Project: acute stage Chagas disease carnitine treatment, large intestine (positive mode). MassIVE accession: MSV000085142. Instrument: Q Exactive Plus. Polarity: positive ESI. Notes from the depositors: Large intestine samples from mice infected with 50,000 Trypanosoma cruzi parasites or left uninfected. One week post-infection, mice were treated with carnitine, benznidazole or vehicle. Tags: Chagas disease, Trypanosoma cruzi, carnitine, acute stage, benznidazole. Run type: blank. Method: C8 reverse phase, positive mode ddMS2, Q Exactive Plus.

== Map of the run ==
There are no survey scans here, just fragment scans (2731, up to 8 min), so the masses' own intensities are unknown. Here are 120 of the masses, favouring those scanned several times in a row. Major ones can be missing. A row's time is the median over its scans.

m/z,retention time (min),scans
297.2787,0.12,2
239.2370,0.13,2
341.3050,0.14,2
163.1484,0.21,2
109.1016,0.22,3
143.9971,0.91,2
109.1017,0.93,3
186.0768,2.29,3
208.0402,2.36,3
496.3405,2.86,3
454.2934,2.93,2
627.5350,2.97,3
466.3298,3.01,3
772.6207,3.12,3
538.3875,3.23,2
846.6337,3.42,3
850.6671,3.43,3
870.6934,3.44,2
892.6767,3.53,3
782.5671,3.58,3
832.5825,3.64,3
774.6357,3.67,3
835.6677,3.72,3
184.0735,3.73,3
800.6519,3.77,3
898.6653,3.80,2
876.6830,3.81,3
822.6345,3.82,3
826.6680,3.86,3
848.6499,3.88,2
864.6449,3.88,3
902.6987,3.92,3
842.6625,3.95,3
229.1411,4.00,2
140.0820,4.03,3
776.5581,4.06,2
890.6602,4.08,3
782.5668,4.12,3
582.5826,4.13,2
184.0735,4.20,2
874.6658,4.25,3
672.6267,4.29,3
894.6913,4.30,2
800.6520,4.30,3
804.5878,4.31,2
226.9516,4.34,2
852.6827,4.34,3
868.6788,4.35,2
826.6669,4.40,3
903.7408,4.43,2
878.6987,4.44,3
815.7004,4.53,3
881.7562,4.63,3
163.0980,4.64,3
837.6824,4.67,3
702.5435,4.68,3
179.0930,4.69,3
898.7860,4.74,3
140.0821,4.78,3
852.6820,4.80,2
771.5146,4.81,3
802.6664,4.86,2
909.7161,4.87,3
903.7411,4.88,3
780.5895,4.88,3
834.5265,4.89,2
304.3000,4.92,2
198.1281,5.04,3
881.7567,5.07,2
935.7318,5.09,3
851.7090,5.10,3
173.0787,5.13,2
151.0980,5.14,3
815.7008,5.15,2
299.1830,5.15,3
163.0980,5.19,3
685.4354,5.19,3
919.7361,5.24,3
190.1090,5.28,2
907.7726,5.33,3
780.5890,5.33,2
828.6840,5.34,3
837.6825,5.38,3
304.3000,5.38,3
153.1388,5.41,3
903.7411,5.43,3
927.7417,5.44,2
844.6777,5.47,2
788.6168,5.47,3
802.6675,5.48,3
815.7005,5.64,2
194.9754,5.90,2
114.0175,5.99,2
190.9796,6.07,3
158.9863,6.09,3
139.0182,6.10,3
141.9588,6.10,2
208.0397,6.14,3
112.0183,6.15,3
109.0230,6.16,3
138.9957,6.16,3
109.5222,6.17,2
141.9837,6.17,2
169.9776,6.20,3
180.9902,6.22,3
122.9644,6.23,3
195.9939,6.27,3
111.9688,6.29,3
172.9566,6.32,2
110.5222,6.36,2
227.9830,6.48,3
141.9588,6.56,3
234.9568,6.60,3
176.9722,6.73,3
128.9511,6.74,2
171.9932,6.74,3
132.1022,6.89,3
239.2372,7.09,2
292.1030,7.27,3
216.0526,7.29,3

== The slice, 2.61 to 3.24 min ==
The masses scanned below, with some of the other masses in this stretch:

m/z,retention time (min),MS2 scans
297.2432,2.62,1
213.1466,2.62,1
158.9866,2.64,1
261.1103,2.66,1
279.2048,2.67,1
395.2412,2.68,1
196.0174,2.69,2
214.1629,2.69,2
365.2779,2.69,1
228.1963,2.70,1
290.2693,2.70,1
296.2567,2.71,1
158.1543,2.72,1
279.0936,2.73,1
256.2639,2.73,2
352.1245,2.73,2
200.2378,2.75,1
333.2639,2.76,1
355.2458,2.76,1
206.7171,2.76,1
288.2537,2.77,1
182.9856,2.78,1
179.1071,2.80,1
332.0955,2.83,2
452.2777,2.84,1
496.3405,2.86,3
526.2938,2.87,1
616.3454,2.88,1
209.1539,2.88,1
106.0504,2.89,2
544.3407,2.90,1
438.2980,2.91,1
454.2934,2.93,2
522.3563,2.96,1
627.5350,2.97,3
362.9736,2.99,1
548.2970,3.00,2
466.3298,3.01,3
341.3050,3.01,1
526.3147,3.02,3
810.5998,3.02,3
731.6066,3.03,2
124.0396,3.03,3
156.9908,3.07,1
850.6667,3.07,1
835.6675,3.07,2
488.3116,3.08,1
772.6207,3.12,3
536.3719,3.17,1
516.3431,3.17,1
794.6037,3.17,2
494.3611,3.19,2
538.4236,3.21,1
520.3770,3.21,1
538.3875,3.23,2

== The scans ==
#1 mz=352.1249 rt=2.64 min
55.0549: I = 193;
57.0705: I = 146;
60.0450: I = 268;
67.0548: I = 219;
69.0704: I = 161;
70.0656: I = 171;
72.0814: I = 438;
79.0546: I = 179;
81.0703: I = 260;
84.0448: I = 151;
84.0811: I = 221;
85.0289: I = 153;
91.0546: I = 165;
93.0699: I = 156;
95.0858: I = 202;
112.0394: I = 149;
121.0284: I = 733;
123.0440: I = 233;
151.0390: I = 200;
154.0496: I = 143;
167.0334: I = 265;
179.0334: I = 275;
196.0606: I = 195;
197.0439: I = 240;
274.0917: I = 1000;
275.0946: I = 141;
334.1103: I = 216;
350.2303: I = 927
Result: C13H22NO10+; most likely C13H21NO10 as [M+H]+. No structure assigned.
Ranked candidates for C13H21NO10 [M+H]+: N-Acetyl-9-O-acetylneuraminic acid, CC(=O)NC1C(O)CC(O)(C(=O)O)OC1C(O)C(O)COC(C)=O 0.11 | CC(=O)NC1C(OC(C)=O)CC(O)(C(=O)O)OC1C(O)C(O)CO 0.06 | CC(=O)NC1C(O)CC(OC(C)=O)(C(=O)O)OC1C(O)C(O)CO 0.03 | something else 0.80
Peak formulas, by exact mass: 55.0549 C4H7+ | 57.0705 C4H9+ | 60.0450 C2H6NO+ | 67.0548 C5H7+ | 69.0704 C5H9+ | 70.0656 C4H8N+ | 72.0814 C4H10N+ | 79.0546 C6H7+ | 81.0703 C6H9+ | 84.0448 C4H6NO+ | 84.0811 C5H10N+ | 85.0289 C4H5O2+ | 91.0546 C7H7+ | 93.0699 C7H9+ | 95.0858 C7H11+ | 112.0394 C5H6NO2+ | 121.0284 C7H5O2+ | 123.0440 C7H7O2+ | 151.0390 C8H7O3+ | 154.0496 C7H8NO3+ | 167.0334 C8H7O4+ | 179.0334 C9H7O4+

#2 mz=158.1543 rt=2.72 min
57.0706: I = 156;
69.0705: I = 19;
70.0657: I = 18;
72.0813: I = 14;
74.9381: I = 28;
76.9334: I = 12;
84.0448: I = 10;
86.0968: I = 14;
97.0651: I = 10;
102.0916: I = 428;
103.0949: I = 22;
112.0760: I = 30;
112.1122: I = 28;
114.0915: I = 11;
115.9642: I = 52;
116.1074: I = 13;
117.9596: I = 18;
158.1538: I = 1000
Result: C9H20NO+; most likely C9H19NO as [M+H]+. No structure assigned.
Peak formulas, by exact mass: 57.0706 C4H9+ | 69.0705 C5H9+ loss of C4H11NO | 70.0657 C4H8N+ loss of C5H12O | 102.0916 C5H12NO+ loss of C4H8 | 112.1122 C7H14N+ loss of C2H6O | 158.1538 C9H20NO+ precursor

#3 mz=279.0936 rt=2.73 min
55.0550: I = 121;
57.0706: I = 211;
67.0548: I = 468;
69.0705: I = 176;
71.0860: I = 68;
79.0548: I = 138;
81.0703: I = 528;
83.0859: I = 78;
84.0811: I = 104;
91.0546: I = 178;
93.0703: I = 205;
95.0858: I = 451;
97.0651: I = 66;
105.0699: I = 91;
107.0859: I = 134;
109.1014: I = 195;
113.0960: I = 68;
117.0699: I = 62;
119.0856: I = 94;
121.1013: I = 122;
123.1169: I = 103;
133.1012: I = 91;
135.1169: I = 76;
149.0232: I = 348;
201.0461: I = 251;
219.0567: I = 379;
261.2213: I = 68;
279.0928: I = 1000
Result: Losses from the precursor: C6H6 to 201.0461. By mass alone: 113.0960 C7H13O+, 97.0651 C6H9O+, 95.0858 C7H11+, 93.0703 C7H9+, 91.0546 C7H7+, 84.0811 C5H10N+, 83.0859 C6H11+, 81.0703 C6H9+, 79.0548 C6H7+, 71.0860 C5H11+, 69.0705 C5H9+, 67.0548 C5H7+. Often a marker: 91.0546 (benzyl or tropylium), 84.0811 (lysine or pipecolate immonium); isomers are possible.

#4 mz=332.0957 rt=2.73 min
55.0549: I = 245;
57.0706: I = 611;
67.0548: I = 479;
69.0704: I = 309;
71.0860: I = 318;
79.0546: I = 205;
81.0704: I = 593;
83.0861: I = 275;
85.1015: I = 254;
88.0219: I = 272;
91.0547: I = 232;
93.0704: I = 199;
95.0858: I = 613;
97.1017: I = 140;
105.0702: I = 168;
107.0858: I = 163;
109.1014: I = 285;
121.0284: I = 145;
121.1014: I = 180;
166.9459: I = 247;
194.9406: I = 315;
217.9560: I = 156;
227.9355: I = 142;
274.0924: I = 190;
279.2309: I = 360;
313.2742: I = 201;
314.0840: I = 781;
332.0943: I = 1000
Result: The ion is C11H19NNaO9+.
Ranked candidates for C11H19NO9 [M+Na]+: N-acetylneuraminate, CC(=O)NC1C(O)CC(O)(C(=O)O)OC1C(O)C(O)CO 0.24 | Aceneuramic acid, CC(=O)NC(C(O)CC(=O)C(=O)O)C(O)C(O)C(O)CO 0.12 | CC(=O)NC1C(O)CC(O)(C(=O)O)OC(C(O)CO)C1O 0.06 | CC(=O)NC(O)(CC(=O)C(=O)O)CC(O)C(O)C(O)CO 0.06 | something else 0.52
Peak formulas, by exact mass: 55.0549 C4H7+ | 57.0706 C4H9+ | 67.0548 C5H7+ | 69.0704 C5H9+ | 71.0860 C5H11+ | 79.0546 C6H7+ | 81.0704 C6H9+ | 83.0861 C6H11+ | 85.1015 C6H13+ | 91.0547 C7H7+ | 93.0704 C7H9+ | 95.0858 C7H11+ | 97.1017 C7H13+ | 105.0702 C8H9+ | 107.0858 C8H11+ | 109.1014 C8H13+ | 121.0284 C7H5O2+ | 274.0924 C11H16NO7+ | 332.0943 C11H19NNaO9+ precursor

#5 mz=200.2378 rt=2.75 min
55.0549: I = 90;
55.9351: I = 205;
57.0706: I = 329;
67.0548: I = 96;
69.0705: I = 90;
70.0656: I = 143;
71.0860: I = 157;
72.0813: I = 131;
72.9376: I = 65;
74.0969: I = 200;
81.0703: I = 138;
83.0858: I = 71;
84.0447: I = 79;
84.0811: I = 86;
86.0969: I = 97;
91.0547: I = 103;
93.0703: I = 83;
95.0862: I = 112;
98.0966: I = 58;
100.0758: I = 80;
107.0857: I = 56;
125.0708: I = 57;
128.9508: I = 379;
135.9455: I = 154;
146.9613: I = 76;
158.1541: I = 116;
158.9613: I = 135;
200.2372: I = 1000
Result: The ion is C13H30N+. A better scan would help confirm this.

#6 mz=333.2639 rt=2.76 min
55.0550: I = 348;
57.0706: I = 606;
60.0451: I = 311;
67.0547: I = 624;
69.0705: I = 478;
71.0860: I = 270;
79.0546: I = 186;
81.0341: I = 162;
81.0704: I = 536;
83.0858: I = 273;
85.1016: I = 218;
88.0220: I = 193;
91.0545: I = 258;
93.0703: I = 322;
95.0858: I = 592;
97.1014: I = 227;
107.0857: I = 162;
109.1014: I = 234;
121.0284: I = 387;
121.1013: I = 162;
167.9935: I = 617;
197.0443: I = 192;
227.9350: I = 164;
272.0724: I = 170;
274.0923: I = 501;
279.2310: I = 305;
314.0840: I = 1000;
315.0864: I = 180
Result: By mass alone: 109.1014 C8H13+, 107.0857 C8H11+, 97.1014 C7H13+, 95.0858 C7H11+, 93.0703 C7H9+, 91.0545 C7H7+, 85.1016 C6H13+, 83.0858 C6H11+, 81.0704 C6H9+, 81.0341 C5H5O+, 79.0546 C6H7+, 71.0860 C5H11+, 69.0705 C5H9+, 67.0547 C5H7+. Often a marker: 91.0545 (benzyl or tropylium); isomers are possible.

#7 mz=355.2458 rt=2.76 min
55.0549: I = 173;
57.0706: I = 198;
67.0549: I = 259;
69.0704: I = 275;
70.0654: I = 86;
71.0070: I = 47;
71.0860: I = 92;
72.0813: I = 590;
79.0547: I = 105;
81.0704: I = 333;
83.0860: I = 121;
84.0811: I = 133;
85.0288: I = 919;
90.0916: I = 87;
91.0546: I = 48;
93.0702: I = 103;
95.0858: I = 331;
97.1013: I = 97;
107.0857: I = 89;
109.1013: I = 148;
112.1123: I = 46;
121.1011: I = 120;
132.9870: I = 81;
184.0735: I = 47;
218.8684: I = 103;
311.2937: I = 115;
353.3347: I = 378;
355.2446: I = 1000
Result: By mass alone: 112.1123 C7H14N+, 109.1013 C8H13+, 107.0857 C8H11+, 97.1013 C7H13+, 95.0858 C7H11+, 93.0702 C7H9+, 91.0546 C7H7+, 90.0916 C4H12NO+, 85.0288 C4H5O2+, 84.0811 C5H10N+, 83.0860 C6H11+, 81.0704 C6H9+, 79.0547 C6H7+, 72.0813 C4H10N+, 71.0860 C5H11+, 70.0654 C4H8N+, 69.0704 C5H9+, 67.0549 C5H7+.

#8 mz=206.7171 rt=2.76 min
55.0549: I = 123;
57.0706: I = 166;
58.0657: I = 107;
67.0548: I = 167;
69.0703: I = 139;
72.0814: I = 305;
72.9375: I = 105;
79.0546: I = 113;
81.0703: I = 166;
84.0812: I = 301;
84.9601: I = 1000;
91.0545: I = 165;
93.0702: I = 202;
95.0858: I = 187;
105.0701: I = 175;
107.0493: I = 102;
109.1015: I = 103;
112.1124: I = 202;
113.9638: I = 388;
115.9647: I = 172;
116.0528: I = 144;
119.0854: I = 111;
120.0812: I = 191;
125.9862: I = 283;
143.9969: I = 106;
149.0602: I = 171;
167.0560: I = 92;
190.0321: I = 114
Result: Unassigned.

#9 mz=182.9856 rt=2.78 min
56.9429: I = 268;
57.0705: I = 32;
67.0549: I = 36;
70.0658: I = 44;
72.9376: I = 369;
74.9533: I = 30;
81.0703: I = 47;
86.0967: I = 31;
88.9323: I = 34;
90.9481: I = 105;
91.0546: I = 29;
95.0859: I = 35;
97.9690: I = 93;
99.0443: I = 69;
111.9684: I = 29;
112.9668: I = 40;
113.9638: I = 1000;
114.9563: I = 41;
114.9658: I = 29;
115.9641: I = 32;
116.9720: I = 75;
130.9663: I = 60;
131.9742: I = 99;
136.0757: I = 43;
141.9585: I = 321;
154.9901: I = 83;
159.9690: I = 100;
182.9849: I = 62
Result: Reads as inorganic or metal-containing ion.

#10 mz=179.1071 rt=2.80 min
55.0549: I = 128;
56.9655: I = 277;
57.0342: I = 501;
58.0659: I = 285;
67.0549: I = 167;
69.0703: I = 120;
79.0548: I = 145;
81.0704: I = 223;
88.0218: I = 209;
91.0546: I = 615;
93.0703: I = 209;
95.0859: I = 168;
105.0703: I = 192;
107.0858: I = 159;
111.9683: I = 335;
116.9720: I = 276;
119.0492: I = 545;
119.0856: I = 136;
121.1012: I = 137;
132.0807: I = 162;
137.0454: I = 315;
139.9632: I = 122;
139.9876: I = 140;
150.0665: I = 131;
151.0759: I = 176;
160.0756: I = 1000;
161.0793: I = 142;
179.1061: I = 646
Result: C11H15O2+; most likely C11H14O2 as [M+H]+. No structure assigned.
Peak formulas, by exact mass: 55.0549 C4H7+ | 57.0342 C3H5O+ | 67.0549 C5H7+ | 69.0703 C5H9+ | 79.0548 C6H7+ | 81.0704 C6H9+ loss of C5H6O2 | 91.0546 C7H7+ loss of C4H8O2 | 93.0703 C7H9+ loss of C4H6O2 | 95.0859 C7H11+ loss of C4H4O2 | 105.0703 C8H9+ loss of C3H6O2 | 107.0858 C8H11+ loss of C3H4O2 | 119.0492 C8H7O+ loss of C3H8O | 119.0856 C9H11+ loss of C2H4O2 | 151.0759 C9H11O2+ loss of C2H4 | 179.1061 C11H15O2+ precursor

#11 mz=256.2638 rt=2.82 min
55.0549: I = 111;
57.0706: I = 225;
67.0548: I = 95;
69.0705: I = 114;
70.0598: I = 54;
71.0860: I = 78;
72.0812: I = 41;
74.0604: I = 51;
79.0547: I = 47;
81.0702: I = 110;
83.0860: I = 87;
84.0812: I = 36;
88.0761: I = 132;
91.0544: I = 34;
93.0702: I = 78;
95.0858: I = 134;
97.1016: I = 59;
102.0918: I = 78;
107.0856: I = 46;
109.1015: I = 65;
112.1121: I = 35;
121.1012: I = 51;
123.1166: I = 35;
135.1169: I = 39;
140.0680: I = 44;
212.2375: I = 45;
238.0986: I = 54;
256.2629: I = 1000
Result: Tentatively Palmitamide, CCCCCCCCCCCCCCCC(N)=O or a related isomer (C16H33NO, [M+H]+).
Ranked candidates: Palmitamide, CCCCCCCCCCCCCCCC(N)=O as [M+H]+ 0.29 | hexadec-11-en-2-one, CCCCC=CCCCCCCCCC(C)=O as [M+NH4]+ 0.04 | something else 0.67
Peak formulas, by exact mass: 55.0549 C4H7+ | 57.0706 C4H9+ | 67.0548 C5H7+ | 69.0705 C5H9+ | 71.0860 C5H11+ | 72.0812 C4H10N+ | 74.0604 C3H8NO+ | 79.0547 C6H7+ | 81.0702 C6H9+ | 83.0860 C6H11+ | 84.0812 C5H10N+ | 88.0761 C4H10NO+ | 93.0702 C7H9+ | 95.0858 C7H11+ | 97.1016 C7H13+ | 102.0918 C5H12NO+ | 107.0856 C8H11+ | 109.1015 C8H13+ | 112.1121 C7H14N+ | 123.1166 C9H15+ | 135.1169 C10H15+ | 212.2375 C14H30N+ loss of C2H4O | 256.2629 C16H34NO+ precursor

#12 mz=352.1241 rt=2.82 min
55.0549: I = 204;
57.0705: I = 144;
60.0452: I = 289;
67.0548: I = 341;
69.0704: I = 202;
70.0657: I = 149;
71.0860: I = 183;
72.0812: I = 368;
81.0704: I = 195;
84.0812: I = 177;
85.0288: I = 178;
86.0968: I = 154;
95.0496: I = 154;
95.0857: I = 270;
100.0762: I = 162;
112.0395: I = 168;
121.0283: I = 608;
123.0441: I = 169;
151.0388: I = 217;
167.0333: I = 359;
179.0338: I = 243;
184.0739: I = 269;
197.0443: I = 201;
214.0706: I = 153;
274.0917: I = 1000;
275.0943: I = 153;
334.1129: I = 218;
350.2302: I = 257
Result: C13H22NO10+; most likely C13H21NO10 as [M+H]+. No structure assigned. Likely class: Organooxygen compounds.
Ranked candidates for C13H21NO10 [M+H]+: N-Acetyl-9-O-acetylneuraminic acid, CC(=O)NC1C(O)CC(O)(C(=O)O)OC1C(O)C(O)COC(C)=O 0.12 | CC(=O)NC1C(OC(C)=O)CC(O)(C(=O)O)OC1C(O)C(O)CO 0.10 | 7-O-Acetyl-N-acetylneuraminic acid, CC(=O)NC1C(O)CC(O)(C(=O)O)OC1C(OC(C)=O)C(O)CO 0.04 | CC(=O)NC1C(O)CC(OC(C)=O)(C(=O)O)OC1C(O)C(O)CO 0.03 | something else 0.71
Peak formulas, by exact mass: 55.0549 C4H7+ | 57.0705 C4H9+ | 60.0452 C2H6NO+ | 67.0548 C5H7+ | 69.0704 C5H9+ | 70.0657 C4H8N+ | 71.0860 C5H11+ | 72.0812 C4H10N+ | 81.0704 C6H9+ | 84.0812 C5H10N+ | 85.0288 C4H5O2+ | 86.0968 C5H12N+ | 95.0496 C6H7O+ | 95.0857 C7H11+ | 100.0762 C5H10NO+ | 112.0395 C5H6NO2+ | 121.0283 C7H5O2+ | 123.0441 C7H7O2+ | 151.0388 C8H7O3+ | 167.0333 C8H7O4+ | 179.0338 C9H7O4+ | 214.0706 C9H12NO5+ | 334.1129 C13H20NO9+ loss of H2O

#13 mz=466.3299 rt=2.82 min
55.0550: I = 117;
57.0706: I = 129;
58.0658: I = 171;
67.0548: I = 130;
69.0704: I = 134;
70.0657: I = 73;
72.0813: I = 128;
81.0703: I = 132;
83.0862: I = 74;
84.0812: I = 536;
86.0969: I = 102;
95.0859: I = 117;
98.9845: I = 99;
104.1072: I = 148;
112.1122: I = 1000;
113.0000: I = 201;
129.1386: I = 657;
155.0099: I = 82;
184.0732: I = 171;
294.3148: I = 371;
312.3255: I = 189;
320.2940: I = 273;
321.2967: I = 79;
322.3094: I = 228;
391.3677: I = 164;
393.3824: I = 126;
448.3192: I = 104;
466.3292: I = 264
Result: Likely the lipid LPE O-18:1 (C23H48NO6P, [M+H]+). A better scan would help confirm this.
Peak formulas, by exact mass: 55.0550 C4H7+ | 57.0706 C4H9+ | 58.0658 C3H8N+ | 67.0548 C5H7+ | 69.0704 C5H9+ | 70.0657 C4H8N+ | 72.0813 C4H10N+ | 81.0703 C6H9+ | 83.0862 C6H11+ | 84.0812 C5H10N+ | 86.0969 C5H12N+ | 95.0859 C7H11+ | 98.9845 H4O4P+ | 104.1072 C5H14NO+ | 112.1122 C7H14N+ | 113.0000 CH6O4P+ | 155.0099 C3H8O5P+ | 184.0732 C5H15NO4P+ | 448.3192 C23H47NO5P+ loss of H2O | 466.3292 C23H49NO6P+ precursor

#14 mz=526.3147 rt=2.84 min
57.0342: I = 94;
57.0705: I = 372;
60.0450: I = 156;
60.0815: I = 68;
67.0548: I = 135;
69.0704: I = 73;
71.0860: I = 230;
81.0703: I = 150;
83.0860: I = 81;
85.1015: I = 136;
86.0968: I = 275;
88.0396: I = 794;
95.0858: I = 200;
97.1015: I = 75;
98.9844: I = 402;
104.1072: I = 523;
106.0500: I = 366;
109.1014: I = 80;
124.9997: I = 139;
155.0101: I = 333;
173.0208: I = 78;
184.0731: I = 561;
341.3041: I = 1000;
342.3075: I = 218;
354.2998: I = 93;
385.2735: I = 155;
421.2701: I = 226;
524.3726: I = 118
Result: The ion is C24H49NO9P+. Likely class: Glycerophospholipids.
Peak formulas, by exact mass: 57.0342 C3H5O+ | 57.0705 C4H9+ | 60.0450 C2H6NO+ | 60.0815 C3H10N+ | 67.0548 C5H7+ | 69.0704 C5H9+ | 71.0860 C5H11+ | 81.0703 C6H9+ | 83.0860 C6H11+ | 85.1015 C6H13+ | 86.0968 C5H12N+ | 88.0396 C3H6NO2+ | 95.0858 C7H11+ | 97.1015 C7H13+ | 98.9844 H4O4P+ | 104.1072 C5H14NO+ | 106.0500 C3H8NO3+ | 109.1014 C8H13+ | 124.9997 C2H6O4P+ | 155.0101 C3H8O5P+ | 173.0208 C3H10O6P+ | 184.0731 C5H15NO4P+ | 385.2735 C18H42O6P+

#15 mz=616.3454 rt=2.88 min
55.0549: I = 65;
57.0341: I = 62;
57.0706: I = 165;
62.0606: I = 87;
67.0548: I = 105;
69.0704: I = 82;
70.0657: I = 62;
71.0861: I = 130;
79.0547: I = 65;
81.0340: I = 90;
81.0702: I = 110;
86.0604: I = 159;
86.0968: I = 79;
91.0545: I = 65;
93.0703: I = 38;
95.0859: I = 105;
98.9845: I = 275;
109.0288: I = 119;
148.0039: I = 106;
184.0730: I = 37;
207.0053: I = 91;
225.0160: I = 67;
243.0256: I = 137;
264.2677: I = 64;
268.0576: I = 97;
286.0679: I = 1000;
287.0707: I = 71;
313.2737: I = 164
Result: C27H55NO12P+; most likely C27H54NO12P as [M+H]+. No structure assigned.
Ranked candidates for C27H54NO12P [M+H]+: CCCCCCCCCCCCCCCC(=O)OCC(O)COC1OC(COP(=O)(O)OCCN)C(O)C(O)C1O (in silico) 0.16 | something else 0.84
Peak formulas, by exact mass: 55.0549 C4H7+ | 57.0341 C3H5O+ | 57.0706 C4H9+ | 62.0606 C2H8NO+ | 67.0548 C5H7+ | 69.0704 C5H9+ | 70.0657 C4H8N+ | 71.0861 C5H11+ | 79.0547 C6H7+ | 81.0340 C5H5O+ | 81.0702 C6H9+ | 86.0604 C4H8NO+ | 86.0968 C5H12N+ | 91.0545 C7H7+ | 95.0859 C7H11+ | 98.9845 H4O4P+ | 109.0288 C6H5O2+ | 207.0053 C6H8O6P+ | 225.0160 C6H10O7P+ | 313.2737 C19H37O3+

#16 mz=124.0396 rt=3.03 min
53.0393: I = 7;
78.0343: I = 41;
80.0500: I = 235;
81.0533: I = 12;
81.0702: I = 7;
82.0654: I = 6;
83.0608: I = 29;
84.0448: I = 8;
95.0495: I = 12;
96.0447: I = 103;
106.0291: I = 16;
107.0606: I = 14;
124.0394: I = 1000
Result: The ion is C6H6NO2+. Likely class: Pyridines and derivatives.
Peak formulas, by exact mass: 78.0343 C5H4N+ loss of CH2O2 | 80.0500 C5H6N+ loss of CO2 | 96.0447 C5H6NO+ loss of CO | 106.0291 C6H4NO+ loss of H2O | 124.0394 C6H6NO2+ precursor

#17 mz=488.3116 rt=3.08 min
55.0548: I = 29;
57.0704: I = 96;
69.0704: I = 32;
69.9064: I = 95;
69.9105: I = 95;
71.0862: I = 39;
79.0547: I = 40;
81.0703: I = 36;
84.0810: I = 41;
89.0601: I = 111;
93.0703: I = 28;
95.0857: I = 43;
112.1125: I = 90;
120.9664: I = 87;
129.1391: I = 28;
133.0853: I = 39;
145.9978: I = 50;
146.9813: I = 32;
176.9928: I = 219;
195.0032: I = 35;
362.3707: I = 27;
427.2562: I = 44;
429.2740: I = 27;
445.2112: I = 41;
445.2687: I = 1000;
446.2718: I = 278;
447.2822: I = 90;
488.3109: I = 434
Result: This mass peaks at the same time as that of scan 13, and together they fit one molecule, C23H48NO6P, as [M+H]+ there and [M+Na]+ here. Tentatively the lipid LPE O-18:1 (C23H48NO6P, [M+Na]+).
Peak formulas, by exact mass: 57.0704 C4H9+ | 79.0547 C6H7+ | 84.0810 C5H10N+ | 95.0857 C7H11+ | 112.1125 C7H14N+ | 145.9978 C2H6NNaO3P+ | 176.9928 C3H7NaO5P+ | 445.2687 C21H43NaO6P+ loss of C2H5N | 488.3109 C23H48NNaO6P+ precursor

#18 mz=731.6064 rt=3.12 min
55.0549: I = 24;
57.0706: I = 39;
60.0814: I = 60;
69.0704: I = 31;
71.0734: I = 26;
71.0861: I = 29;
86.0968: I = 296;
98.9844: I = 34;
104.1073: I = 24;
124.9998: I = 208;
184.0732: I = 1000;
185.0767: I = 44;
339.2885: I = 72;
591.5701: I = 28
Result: Level 3: SM 36:1;O2 | C41H83N2O6P | [M+H]+. Only the total of carbons and double bonds is known.
Peak formulas, by exact mass: 60.0814 C3H10N+ | 86.0968 C5H12N+ | 124.9998 C2H6O4P+ | 184.0732 C5H15NO4P+

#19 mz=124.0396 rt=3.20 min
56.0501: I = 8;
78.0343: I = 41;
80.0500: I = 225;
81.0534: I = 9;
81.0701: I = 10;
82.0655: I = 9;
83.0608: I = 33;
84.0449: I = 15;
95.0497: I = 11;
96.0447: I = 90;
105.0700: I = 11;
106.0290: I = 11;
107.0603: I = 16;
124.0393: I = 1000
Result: The ion is C6H6NO2+. Likely class: Pyridines and derivatives.
Peak formulas, by exact mass: 78.0343 C5H4N+ loss of CH2O2 | 80.0500 C5H6N+ loss of CO2 | 96.0447 C5H6NO+ loss of CO | 106.0290 C6H4NO+ loss of H2O | 124.0393 C6H6NO2+ precursor

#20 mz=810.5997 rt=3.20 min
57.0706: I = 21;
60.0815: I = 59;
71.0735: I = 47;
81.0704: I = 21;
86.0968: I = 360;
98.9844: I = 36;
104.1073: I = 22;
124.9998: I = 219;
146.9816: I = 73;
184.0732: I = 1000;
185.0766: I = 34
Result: C46H85NO8P+; most likely C46H84NO8P as [M+H]+. No structure assigned. Likely class: Glycerophospholipids.
Peak formulas, by exact mass: 60.0815 C3H10N+ | 86.0968 C5H12N+ | 124.9998 C2H6O4P+ | 184.0732 C5H15NO4P+

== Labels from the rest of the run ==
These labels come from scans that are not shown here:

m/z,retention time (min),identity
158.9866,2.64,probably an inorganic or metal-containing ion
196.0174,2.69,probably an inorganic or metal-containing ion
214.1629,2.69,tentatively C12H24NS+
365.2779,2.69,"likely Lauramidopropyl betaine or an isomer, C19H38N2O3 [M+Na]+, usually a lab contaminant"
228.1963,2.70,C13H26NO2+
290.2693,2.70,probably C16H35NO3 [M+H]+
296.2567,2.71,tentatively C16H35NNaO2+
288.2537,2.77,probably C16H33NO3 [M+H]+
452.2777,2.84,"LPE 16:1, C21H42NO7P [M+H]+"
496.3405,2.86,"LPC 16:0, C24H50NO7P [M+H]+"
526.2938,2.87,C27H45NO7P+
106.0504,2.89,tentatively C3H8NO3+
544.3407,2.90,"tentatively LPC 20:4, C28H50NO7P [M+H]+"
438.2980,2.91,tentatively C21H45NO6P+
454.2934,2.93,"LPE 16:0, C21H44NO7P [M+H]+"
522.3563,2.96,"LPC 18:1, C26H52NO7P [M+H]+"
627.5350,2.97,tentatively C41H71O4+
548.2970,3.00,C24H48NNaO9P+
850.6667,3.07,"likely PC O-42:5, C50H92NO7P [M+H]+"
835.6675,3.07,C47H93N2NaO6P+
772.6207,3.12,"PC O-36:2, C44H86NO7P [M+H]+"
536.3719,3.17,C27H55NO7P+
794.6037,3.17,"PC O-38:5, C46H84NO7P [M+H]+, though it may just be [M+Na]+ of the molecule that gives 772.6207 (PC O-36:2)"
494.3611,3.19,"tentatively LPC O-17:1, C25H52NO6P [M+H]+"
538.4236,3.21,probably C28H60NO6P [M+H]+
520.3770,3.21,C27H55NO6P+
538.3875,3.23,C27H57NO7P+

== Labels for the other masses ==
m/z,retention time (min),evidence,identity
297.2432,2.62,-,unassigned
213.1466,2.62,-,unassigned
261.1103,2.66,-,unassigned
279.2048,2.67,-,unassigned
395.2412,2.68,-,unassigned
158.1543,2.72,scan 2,probably C9H19NO [M+H]+
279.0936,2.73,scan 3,unassigned
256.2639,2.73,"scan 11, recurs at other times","tentatively Palmitamide or an isomer, C16H33NO [M+H]+, usually a lab contaminant (perhaps background, or a peak's tail)"
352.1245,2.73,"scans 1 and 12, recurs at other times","probably C13H21NO10 [M+H]+ (perhaps background, or a peak's tail)"
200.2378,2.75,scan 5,probably C13H30N+
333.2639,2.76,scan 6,unassigned
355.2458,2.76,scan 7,unassigned
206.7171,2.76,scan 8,unassigned
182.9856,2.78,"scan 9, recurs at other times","probably an inorganic or metal-containing ion (perhaps background, or a peak's tail)"
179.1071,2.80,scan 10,probably C11H14O2 [M+H]+
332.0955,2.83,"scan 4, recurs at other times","C11H19NNaO9+ (perhaps background, or a peak's tail)"
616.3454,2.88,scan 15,probably C27H54NO12P [M+H]+
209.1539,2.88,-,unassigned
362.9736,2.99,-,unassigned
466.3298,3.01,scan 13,"likely LPE O-18:1, C23H48NO6P [M+H]+"
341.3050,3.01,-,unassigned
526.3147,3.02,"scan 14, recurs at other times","C24H49NO9P+ (perhaps background, or a peak's tail)"
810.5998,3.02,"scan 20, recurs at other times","probably C46H84NO8P [M+H]+ (perhaps background, or a peak's tail)"
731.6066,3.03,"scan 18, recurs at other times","SM 36:1;O2, C41H83N2O6P [M+H]+ (perhaps background, or a peak's tail)"
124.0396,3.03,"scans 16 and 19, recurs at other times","C6H6NO2+ (perhaps background, or a peak's tail)"
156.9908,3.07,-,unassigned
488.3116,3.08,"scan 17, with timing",probably [M+Na]+ of the molecule that gives 466.3298 (likely LPE O-18:1)
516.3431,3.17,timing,probably [M+Na]+ of the molecule that gives 494.3611 (tentatively LPC O-17:1)

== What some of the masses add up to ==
- At 3.01 min, 2 masses probably come from one molecule, likely LPE O-18:1 (C23H48NO6P): 466.3298 [M+H]+ and 488.3116 [M+Na]+.
- At 3.19 min, 2 masses probably come from one molecule, tentatively LPC O-17:1 (C25H52NO6P): 494.3611 [M+H]+ and 516.3431 [M+Na]+.